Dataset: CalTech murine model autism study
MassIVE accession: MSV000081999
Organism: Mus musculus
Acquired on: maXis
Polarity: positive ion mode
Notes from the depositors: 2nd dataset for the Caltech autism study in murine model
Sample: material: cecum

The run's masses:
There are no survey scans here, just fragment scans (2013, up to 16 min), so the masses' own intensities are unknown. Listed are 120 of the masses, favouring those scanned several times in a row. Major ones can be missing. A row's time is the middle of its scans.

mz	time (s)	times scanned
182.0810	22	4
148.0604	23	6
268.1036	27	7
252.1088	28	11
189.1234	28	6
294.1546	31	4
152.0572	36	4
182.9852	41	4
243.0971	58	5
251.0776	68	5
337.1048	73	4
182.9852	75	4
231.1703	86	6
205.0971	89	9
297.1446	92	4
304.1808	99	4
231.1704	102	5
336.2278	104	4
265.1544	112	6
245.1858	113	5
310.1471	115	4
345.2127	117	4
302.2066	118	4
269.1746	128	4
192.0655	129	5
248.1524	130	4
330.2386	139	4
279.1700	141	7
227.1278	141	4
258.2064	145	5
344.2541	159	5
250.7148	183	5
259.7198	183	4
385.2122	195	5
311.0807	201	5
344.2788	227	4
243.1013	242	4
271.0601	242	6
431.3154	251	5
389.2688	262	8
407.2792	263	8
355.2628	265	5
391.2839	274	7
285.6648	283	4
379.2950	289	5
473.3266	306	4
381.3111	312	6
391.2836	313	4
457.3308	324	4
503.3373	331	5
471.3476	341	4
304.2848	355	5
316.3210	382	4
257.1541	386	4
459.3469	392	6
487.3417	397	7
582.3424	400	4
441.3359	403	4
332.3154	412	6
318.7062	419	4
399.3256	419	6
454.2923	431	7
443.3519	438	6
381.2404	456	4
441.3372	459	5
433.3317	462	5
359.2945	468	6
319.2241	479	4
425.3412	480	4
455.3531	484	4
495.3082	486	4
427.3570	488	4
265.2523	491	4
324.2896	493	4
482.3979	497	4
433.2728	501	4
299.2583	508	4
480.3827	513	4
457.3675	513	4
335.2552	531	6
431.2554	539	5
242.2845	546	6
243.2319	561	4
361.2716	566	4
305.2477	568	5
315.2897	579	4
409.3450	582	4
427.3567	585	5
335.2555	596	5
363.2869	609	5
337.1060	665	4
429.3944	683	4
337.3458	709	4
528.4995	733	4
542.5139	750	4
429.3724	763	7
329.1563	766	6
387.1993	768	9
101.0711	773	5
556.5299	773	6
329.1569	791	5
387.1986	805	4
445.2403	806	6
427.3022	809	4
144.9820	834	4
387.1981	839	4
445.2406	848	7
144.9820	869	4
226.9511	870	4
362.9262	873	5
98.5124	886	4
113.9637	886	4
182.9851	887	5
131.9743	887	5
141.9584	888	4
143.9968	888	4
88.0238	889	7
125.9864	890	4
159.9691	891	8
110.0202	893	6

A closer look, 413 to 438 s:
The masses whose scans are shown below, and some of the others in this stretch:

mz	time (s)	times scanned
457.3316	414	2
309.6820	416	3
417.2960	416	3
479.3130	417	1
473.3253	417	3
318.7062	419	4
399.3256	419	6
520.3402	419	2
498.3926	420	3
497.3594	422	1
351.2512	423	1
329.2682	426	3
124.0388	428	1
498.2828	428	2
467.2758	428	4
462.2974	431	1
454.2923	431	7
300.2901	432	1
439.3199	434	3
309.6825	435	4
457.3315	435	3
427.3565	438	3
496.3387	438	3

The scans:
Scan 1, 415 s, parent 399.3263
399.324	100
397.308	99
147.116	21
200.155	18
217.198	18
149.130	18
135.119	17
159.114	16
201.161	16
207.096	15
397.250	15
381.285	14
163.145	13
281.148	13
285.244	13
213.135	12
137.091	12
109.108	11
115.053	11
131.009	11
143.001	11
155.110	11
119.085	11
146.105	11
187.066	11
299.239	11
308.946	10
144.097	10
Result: Best ion formula, uncertain: C27H43O2+.

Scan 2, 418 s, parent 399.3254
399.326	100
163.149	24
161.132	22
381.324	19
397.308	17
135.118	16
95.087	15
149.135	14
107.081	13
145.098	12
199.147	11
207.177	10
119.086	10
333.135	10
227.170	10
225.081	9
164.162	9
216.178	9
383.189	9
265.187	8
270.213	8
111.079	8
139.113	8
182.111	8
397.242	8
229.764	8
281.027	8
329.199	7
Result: Best ion formula, uncertain: C27H43O2+.

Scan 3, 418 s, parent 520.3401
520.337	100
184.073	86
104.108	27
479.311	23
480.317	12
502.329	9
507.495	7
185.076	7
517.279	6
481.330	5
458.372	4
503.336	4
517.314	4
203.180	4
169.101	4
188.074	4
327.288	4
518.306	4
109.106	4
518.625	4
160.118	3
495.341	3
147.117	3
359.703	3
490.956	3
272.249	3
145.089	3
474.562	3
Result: lysophosphatidylcholine; LPC 18:2; C26H50NO7P; [M+H]+.
Peak assignments:
- 169.101: C13H13+
- 184.073: C5H15NO4P+
- 203.180: C15H23+
- 327.288: C20H39O3+
- 479.311: C24H48O7P+
- 481.330: C24H50O7P+
- 502.329: C26H49NO6P+
- 520.337: C26H51NO7P+ precursor

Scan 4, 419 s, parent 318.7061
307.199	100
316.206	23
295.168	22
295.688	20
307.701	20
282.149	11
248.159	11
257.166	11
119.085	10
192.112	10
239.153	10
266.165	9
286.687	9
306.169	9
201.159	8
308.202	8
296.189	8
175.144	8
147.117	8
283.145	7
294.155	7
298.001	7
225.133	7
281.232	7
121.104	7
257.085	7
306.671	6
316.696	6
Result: Unassigned.

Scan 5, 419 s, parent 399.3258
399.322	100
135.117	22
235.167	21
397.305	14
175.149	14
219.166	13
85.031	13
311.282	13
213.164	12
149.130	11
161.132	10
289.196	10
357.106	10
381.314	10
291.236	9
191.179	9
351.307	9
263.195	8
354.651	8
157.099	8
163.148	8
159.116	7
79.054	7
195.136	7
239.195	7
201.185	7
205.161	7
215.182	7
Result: Ion formula C27H43O2+; adduct and structure open.

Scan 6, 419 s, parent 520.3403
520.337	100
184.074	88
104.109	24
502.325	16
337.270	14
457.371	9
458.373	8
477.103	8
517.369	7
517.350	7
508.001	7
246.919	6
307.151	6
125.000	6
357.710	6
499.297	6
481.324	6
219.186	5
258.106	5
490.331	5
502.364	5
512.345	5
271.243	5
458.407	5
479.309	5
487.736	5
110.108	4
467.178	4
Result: A weak lead: LPC 18:2, C26H50NO7P, [M+H]+. (p = 0.66).
Peak assignments:
- 125.000: C2H6O4P+
- 271.243: C20H31+
- 479.309: C24H48O7P+
- 481.324: C24H50O7P+
- 490.331: C25H49NO6P+
- 502.325: C26H49NO6P+
- 520.337: C26H51NO7P+ precursor

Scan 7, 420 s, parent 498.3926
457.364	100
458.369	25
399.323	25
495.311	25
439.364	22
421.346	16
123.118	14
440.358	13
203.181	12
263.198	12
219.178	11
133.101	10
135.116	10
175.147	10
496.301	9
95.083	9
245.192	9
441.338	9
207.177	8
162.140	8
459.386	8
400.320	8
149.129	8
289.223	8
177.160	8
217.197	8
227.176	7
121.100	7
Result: Low-mass fragments fit 133.101 C10H13+, 123.118 C9H15+.

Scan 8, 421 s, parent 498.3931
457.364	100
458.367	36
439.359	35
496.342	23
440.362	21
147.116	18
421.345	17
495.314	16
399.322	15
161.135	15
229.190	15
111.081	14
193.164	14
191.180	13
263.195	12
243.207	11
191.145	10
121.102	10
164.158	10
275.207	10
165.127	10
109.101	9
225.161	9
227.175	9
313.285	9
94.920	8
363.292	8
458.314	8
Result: Best ion formula, uncertain: C32H52NO3+. (p = 0.58).
Structure candidates for C32H51NO3 [M+H]+, most likely first:
- 18% C=C(C)C1CCC2(C=NO)CCC3(C)C(CCC4C5(C)CCC(OC(C)=O)C(C)(C)C5CCC43C)C12
- 11% C=C(C)C1CCC2(C(N)=O)CCC3(C)C(CCC4C5(C)CCC(OC(C)=O)C(C)(C)C5CCC43C)C12
- 5% CC(=O)OC1CCC2(C)C(CCC3(C)C2CC=C2C4CC(C)(C)CCC4(C(N)=O)CCC23C)C1(C)C
- 3% CC(=O)OC1CCC2(C)C(CCC3(C)C2CC=C2C4C(C)C(C)CCC4(C(N)=O)CCC23C)C1(C)C
- 63% not listed
Peak assignments:
- 109.101: C8H13+
- 111.081: C7H11O+
- 121.102: C9H13+
- 147.116: C11H15+
- 165.127: C11H17O+
- 191.180: C14H23+
- 225.161: C17H21+
- 399.322: C27H43O2+
- 421.345: C30H45O+
- 439.359: C30H47O2+
- 457.364: C30H49O3+

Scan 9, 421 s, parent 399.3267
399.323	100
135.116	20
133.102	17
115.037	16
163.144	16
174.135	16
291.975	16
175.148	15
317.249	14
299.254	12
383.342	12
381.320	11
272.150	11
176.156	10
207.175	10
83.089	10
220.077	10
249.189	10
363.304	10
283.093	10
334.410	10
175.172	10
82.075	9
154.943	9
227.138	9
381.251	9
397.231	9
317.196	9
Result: Best ion formula, uncertain: C27H43O2+.

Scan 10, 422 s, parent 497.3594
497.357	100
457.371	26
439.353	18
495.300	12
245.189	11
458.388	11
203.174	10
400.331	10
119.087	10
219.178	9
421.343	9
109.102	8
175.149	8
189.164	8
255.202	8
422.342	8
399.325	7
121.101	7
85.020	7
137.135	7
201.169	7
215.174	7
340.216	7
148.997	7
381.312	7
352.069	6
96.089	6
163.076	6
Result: Low-mass fragments fit 121.101 C9H13+, 119.087 C9H11+, 109.102 C8H13+.

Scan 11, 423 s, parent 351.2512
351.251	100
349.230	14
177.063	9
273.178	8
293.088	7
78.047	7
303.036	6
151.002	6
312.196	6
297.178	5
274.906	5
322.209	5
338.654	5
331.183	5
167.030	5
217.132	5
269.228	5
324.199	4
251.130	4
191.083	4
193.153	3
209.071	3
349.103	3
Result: Best ion formula, uncertain: C21H35O4+. A better scan would help confirm this.

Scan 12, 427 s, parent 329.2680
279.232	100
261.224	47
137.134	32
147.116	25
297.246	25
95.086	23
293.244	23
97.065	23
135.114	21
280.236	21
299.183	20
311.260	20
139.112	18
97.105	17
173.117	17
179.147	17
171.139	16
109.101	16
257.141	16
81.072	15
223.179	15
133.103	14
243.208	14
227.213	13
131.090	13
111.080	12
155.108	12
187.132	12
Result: Ion formula C19H37O4+; adduct and structure open.

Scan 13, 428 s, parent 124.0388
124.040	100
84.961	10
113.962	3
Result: Best ion formula, uncertain: C6H6NO2+. A better scan would help confirm this.

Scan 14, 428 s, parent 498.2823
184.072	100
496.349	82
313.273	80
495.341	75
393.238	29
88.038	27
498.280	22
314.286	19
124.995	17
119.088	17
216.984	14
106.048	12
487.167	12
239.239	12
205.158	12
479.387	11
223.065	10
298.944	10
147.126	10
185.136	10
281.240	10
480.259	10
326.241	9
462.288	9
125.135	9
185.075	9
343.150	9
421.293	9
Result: Best ion formula, uncertain: C22H45NO9P+. (p = 0.66).
Peak assignments:
- 88.038: C3H6NO2+
- 106.048: C3H8NO3+
- 184.072: C5H15NO4P+
- 205.158: C14H21O+
- 313.273: C19H37O3+
- 343.150: C13H28O8P+
- 393.238: C19H38O6P+
- 498.280: C22H45NO9P+ precursor

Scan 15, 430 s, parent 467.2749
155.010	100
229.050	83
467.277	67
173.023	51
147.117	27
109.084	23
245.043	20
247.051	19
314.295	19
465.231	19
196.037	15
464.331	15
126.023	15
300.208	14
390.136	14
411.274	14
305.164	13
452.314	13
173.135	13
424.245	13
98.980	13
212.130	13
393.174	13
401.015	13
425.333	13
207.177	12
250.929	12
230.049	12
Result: Low-mass fragments fit 147.117 C11H15+.

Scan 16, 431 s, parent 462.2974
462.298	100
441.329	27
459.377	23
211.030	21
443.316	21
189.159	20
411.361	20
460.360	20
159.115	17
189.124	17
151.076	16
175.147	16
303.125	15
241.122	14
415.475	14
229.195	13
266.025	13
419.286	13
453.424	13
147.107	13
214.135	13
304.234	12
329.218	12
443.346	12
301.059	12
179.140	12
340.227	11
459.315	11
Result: Best ion formula, uncertain: C23H45NO6P+. A better scan would help confirm this. Some main peaks are unassigned, so the spectrum may be mixed.

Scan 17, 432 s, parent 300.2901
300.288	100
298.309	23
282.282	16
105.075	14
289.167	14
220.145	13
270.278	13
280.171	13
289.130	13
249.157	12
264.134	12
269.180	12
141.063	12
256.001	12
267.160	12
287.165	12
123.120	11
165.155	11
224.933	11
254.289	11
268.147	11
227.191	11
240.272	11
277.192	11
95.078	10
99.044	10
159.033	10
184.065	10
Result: Best ion formula, uncertain: C18H38NO2+. Some main peaks are unassigned, so the spectrum may be mixed.

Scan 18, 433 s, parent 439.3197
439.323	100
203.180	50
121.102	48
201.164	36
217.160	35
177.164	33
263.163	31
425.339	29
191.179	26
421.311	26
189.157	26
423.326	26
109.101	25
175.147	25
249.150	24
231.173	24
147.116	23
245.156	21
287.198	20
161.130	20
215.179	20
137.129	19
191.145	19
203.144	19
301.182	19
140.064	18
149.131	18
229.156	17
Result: Best ion formula, uncertain: C29H43O3+. A better scan would help confirm this. (p = 0.82).
Peak assignments:
- 109.101: C8H13+
- 147.116: C11H15+
- 149.131: C11H17+
- 175.147: C13H19+
- 177.164: C13H21+
- 191.179: C14H23+
- 201.164: C15H21+
- 203.144: C14H19O+
- 203.180: C15H23+
- 215.179: C16H23+
- 217.160: C15H21O+
- 229.156: C16H21O+
- 231.173: C16H23O+
- 249.150: C15H21O3+
- 263.163: C16H23O3+
- 287.198: C19H27O2+
- 421.311: C29H41O2+
- 439.323: C29H43O3+ precursor

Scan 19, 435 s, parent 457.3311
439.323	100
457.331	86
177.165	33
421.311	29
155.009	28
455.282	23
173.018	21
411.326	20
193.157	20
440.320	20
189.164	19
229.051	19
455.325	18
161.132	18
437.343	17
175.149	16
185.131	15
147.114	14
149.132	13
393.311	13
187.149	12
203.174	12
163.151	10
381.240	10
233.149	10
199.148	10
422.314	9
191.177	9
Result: Best ion formula, uncertain: C29H45O4+. A better scan would help confirm this. (p = 0.88).
Structure candidates for C29H44O4 [M+H]+, most likely first:
- 24% CC(C)=CCCC1=C2C(CC3(C)C2CC(O)C2C4(C)CCC(O)C(C)C4CCC23C)OC1=O
- 5% 30-Norhederagenin, C=C1CCC2(C(=O)O)CCC3(C)C(=CCC4C5(C)CCC(O)C(C)(CO)C5CCC43C)C2C1
- 71% not listed
Peak assignments:
- 149.132: C11H17+
- 161.132: C12H17+
- 175.149: C13H19+
- 177.165: C13H21+
- 185.131: C14H17+
- 187.149: C14H19+
- 189.164: C14H21+
- 193.157: C13H21O+
- 199.148: C15H19+
- 411.326: C28H43O2+
- 421.311: C29H41O2+
- 439.323: C29H43O3+

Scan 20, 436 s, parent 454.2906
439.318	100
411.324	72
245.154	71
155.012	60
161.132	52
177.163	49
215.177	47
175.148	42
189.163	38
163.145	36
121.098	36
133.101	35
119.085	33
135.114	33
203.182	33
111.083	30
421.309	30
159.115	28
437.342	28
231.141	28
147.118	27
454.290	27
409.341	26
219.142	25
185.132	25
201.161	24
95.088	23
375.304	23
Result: Best ion formula, uncertain: C21H45NO7P+. A better scan would help confirm this.

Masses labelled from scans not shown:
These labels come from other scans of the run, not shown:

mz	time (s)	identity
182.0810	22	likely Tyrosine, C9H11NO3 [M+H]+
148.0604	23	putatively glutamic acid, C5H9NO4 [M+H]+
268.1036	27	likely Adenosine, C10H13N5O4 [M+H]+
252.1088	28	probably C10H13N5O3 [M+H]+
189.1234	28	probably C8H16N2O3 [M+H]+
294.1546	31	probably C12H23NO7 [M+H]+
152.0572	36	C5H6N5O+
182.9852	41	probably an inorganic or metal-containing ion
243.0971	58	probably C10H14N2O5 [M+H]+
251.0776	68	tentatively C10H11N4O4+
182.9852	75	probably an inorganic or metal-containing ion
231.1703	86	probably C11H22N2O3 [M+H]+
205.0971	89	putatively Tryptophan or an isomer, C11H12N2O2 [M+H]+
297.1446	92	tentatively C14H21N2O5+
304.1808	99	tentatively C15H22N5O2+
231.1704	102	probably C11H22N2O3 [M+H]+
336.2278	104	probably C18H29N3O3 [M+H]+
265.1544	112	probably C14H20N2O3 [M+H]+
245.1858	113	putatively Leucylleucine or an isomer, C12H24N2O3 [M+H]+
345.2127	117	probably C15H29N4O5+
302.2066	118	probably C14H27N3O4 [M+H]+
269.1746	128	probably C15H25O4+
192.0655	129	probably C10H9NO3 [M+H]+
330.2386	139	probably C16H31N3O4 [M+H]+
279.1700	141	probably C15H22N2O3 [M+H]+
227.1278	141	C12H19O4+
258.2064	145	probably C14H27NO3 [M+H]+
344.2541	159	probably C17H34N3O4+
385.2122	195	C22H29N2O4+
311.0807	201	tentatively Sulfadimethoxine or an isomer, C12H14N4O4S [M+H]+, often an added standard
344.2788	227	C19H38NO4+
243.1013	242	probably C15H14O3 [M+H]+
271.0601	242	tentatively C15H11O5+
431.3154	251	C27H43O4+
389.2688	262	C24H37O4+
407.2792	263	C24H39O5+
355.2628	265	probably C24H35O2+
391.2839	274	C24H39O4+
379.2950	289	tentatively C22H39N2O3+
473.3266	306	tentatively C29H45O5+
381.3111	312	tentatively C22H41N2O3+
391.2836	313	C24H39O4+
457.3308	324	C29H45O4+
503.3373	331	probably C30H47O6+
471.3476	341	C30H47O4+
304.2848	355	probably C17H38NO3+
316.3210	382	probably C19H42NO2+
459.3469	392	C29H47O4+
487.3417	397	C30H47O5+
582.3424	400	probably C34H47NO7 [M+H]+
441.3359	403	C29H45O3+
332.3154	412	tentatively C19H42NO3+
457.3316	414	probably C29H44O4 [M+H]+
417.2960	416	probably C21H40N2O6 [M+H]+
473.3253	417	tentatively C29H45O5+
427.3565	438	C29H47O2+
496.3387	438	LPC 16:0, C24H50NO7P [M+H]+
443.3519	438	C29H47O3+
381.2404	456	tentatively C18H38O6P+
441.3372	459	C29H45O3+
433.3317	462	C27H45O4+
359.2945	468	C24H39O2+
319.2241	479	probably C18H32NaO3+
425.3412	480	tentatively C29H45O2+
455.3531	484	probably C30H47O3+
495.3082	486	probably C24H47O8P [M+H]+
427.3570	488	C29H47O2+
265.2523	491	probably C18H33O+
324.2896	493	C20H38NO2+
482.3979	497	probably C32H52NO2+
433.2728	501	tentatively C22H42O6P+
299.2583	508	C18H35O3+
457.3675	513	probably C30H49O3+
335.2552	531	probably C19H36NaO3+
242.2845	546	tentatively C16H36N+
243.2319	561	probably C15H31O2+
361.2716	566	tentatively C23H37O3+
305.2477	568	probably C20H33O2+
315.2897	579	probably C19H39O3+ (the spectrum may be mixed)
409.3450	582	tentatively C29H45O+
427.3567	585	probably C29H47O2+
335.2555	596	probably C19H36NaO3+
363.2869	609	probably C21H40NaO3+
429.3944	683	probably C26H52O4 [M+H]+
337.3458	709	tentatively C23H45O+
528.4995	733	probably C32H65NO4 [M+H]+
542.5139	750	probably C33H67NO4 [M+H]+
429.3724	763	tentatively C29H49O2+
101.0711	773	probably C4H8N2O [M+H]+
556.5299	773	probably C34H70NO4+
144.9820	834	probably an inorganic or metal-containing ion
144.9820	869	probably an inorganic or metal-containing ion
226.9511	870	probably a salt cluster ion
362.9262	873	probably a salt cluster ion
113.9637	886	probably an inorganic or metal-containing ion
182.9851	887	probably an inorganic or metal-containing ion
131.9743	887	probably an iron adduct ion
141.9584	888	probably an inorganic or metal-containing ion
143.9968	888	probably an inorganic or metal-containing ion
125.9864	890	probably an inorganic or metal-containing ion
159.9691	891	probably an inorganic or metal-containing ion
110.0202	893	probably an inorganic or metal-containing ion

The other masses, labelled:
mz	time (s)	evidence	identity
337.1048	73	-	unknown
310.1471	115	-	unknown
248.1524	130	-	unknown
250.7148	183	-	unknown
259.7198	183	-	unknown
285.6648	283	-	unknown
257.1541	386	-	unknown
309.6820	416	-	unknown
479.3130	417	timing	probably [M+Na]+ of the molecule that gives 457.3316 (C29H44O4)
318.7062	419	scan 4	unknown
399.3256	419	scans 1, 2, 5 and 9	tentatively C27H43O2+
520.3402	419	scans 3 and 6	LPC 18:2, C26H50NO7P [M+H]+
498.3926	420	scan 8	tentatively C32H52NO3+
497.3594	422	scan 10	unknown
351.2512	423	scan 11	tentatively C21H35O4+
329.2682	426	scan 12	probably C19H37O4+
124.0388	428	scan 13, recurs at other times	tentatively C6H6NO2+ (perhaps background, or a peak's tail)
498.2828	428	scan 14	tentatively C22H45NO9P+
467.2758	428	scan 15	unknown
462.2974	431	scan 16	tentatively C23H45NO6P+ (the spectrum may be mixed)
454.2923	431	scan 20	tentatively C21H45NO7P+
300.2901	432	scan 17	tentatively C18H38NO2+ (the spectrum may be mixed)
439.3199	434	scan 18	tentatively C29H43O3+
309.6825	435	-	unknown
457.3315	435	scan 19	tentatively C29H45O4+
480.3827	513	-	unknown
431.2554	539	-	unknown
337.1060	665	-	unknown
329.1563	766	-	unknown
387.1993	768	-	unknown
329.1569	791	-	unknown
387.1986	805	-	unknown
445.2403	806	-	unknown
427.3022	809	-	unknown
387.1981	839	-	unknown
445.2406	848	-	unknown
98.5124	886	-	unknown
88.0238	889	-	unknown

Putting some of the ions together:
- At 414 s, 2 masses probably come from one molecule, C29H44O4: 457.3316 [M+H]+ and 479.3130 [M+Na]+.